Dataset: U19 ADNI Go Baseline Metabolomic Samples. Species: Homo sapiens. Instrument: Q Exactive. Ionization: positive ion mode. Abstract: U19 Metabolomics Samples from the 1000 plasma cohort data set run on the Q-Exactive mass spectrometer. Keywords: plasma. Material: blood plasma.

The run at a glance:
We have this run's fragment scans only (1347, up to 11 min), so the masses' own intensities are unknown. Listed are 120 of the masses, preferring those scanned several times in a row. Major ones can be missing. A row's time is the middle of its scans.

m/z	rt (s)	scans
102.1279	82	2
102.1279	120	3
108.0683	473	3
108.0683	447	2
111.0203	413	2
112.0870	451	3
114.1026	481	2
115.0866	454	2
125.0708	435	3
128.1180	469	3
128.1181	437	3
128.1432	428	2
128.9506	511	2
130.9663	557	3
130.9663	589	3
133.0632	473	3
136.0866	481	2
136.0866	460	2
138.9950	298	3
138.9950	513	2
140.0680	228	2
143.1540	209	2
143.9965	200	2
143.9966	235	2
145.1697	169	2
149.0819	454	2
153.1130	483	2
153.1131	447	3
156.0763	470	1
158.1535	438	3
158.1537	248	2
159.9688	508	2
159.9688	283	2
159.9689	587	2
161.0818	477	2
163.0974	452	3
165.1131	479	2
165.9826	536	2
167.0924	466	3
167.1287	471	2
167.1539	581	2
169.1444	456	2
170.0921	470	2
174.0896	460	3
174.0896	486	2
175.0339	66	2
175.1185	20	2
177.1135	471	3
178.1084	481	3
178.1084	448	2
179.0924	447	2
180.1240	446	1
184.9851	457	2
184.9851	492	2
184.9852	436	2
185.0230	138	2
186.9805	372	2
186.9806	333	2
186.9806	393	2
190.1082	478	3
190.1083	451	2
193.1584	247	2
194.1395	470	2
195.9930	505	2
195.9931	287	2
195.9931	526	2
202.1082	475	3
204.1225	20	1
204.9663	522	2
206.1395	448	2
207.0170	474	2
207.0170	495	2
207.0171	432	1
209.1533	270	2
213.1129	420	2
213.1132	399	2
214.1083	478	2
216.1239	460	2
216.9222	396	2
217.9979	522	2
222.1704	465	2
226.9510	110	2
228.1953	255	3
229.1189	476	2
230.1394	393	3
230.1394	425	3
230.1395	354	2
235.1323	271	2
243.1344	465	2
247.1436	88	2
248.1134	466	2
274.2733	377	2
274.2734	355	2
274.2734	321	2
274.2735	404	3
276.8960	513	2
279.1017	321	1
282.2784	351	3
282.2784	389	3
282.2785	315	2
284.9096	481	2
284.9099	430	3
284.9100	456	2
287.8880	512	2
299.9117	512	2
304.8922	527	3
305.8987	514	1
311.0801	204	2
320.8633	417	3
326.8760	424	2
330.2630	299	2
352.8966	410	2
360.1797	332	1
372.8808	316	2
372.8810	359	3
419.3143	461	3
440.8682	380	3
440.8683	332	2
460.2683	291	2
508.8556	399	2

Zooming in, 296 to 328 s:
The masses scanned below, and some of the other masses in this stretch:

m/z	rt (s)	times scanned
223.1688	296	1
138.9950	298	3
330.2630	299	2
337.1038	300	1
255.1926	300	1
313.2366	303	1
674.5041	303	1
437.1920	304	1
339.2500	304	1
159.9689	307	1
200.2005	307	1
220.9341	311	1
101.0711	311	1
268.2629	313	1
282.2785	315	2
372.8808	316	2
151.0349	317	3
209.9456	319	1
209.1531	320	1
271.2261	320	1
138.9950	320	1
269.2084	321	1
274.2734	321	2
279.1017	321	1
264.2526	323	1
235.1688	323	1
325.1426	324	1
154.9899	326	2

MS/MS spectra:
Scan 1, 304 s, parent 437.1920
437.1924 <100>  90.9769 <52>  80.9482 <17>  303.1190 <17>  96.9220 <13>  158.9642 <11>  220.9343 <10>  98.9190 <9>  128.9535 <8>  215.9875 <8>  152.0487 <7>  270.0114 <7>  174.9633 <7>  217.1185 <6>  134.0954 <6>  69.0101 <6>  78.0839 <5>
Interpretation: Tentative composition C24H30NaO6+. This scan alone may not settle the call.

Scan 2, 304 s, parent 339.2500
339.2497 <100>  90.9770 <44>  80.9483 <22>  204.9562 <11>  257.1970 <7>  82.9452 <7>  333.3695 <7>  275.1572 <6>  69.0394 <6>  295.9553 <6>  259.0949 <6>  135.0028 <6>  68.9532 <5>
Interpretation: Ion formula C18H36NaO4+; adduct and structure open. This scan alone may not settle the call.

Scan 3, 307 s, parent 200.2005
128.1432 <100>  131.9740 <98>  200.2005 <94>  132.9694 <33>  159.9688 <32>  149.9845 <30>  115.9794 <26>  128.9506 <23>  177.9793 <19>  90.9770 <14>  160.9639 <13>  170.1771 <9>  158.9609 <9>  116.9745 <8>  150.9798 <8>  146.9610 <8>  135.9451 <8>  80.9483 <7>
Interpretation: Ion formula C12H26NO+; adduct and structure open. This scan alone may not settle the call. Some main peaks are unassigned, so the spectrum may be mixed.

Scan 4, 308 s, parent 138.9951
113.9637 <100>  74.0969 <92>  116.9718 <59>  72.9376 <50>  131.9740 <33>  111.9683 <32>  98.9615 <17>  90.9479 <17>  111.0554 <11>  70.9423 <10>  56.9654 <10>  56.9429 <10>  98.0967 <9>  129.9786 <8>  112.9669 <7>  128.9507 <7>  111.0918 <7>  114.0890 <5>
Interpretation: Likely inorganic or metal-containing ion.

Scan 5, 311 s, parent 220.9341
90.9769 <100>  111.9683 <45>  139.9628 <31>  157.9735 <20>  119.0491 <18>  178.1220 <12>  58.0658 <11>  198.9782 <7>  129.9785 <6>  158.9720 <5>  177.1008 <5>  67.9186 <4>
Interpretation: Likely inorganic or metal-containing ion.

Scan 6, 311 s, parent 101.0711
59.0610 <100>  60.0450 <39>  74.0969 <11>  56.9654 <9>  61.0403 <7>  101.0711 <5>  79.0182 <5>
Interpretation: Tentative composition C4H9N2O+.
Peak formulas, by exact mass:
59.0610: C2H7N2+
60.0450: C2H6NO+
101.0711: precursor

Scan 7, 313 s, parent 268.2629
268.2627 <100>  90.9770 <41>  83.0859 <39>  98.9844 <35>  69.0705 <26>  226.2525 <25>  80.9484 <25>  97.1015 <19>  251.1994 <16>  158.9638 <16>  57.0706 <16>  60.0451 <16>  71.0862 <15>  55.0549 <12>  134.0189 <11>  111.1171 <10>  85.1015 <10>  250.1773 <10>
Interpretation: Tentative composition C17H34NO+.

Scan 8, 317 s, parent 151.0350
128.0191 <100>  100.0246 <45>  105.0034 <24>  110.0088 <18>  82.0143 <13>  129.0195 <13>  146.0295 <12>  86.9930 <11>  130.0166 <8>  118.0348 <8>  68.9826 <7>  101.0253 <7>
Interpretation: Reads as magnesium adduct ion (MgC5H7N2O2+).

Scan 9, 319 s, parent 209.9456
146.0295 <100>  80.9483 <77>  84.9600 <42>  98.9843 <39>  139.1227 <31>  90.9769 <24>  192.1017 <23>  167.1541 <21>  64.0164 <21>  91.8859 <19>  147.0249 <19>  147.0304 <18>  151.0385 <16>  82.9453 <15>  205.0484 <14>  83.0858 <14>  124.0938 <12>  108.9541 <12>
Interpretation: No confident formula. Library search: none.

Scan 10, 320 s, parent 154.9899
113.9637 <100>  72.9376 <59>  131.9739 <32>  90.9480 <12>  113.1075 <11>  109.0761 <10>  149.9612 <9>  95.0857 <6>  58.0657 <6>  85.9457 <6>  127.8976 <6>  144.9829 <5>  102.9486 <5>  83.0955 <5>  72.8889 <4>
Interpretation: Likely inorganic or metal-containing ion.

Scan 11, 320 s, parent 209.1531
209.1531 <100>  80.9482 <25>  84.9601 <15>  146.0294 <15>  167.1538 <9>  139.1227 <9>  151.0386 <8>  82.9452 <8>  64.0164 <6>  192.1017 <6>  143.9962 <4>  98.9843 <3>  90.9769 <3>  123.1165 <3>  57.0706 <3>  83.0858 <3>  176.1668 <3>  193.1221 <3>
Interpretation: Tentative composition C13H21O2+. This scan alone may not settle the call.

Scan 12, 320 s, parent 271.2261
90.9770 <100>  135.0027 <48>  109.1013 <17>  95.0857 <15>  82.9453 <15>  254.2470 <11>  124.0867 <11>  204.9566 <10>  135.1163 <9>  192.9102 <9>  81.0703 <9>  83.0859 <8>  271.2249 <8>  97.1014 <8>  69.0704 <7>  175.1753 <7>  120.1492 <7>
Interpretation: Tentative composition C16H31O3+. This scan alone may not settle the call. Some main peaks are unassigned, so the spectrum may be mixed.

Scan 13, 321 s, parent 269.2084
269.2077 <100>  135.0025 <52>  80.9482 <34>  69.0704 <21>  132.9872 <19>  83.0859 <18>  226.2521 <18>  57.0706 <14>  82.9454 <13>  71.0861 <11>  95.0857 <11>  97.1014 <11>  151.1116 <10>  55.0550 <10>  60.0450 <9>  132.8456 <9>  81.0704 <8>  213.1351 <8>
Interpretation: Ion formula C14H30NaO3+; adduct and structure open. Another ion of the same compound would help confirm this.

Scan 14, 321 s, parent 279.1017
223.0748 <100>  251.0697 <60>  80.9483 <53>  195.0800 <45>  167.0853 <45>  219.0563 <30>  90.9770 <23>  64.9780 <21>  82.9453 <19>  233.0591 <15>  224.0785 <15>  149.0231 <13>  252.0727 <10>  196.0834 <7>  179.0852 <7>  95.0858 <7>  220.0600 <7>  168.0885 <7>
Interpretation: Mass differences fit C2H4 to 251.0697, C2H6O to 233.0591. By mass alone: 95.0858 C7H11+. No confident formula. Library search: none.

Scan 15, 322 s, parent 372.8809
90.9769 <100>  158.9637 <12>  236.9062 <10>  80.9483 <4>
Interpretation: Likely inorganic or metal-containing ion.

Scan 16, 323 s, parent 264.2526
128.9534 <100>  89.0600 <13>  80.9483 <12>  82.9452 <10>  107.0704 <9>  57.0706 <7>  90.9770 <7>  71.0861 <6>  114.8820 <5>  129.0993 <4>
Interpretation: Ion formula C14H34NO3+; adduct and structure open. This scan alone may not settle the call. Some main peaks are unassigned, so the spectrum may be mixed.

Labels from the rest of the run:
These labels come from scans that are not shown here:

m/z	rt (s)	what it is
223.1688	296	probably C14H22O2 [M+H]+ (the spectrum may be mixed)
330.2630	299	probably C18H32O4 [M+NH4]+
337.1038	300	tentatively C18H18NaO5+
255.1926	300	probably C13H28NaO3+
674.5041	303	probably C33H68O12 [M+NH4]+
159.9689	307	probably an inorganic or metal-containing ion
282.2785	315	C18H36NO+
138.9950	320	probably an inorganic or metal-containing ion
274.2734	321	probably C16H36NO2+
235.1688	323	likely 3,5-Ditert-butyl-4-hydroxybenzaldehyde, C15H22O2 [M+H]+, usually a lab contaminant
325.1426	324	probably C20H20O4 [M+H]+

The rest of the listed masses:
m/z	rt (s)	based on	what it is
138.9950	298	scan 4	probably an inorganic or metal-containing ion
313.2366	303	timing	probably [M+H]+ of the molecule that gives 330.2630 (C18H32O4)
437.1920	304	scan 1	tentatively C24H30NaO6+
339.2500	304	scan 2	probably C18H36NaO4+
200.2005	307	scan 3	probably C12H26NO+ (the spectrum may be mixed)
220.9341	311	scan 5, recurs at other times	probably an inorganic or metal-containing ion (perhaps background, or a peak's tail)
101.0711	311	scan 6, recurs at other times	tentatively C4H9N2O+ (perhaps background, or a peak's tail)
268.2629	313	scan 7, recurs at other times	tentatively C17H34NO+ (perhaps background, or a peak's tail)
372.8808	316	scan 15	probably an inorganic or metal-containing ion
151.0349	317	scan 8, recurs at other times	probably a magnesium adduct ion (perhaps background, or a peak's tail)
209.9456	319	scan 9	no label
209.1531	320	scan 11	tentatively C13H21O2+
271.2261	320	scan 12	tentatively C16H31O3+ (the spectrum may be mixed)
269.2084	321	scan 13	probably C14H30NaO3+
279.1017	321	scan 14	no label
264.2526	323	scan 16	probably C14H34NO3+ (the spectrum may be mixed)
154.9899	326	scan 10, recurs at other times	probably an inorganic or metal-containing ion (perhaps background, or a peak's tail)

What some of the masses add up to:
- At 299 s, 2 masses probably come from one molecule, C18H32O4: 330.2630 [M+NH4]+ and 313.2366 [M+H]+.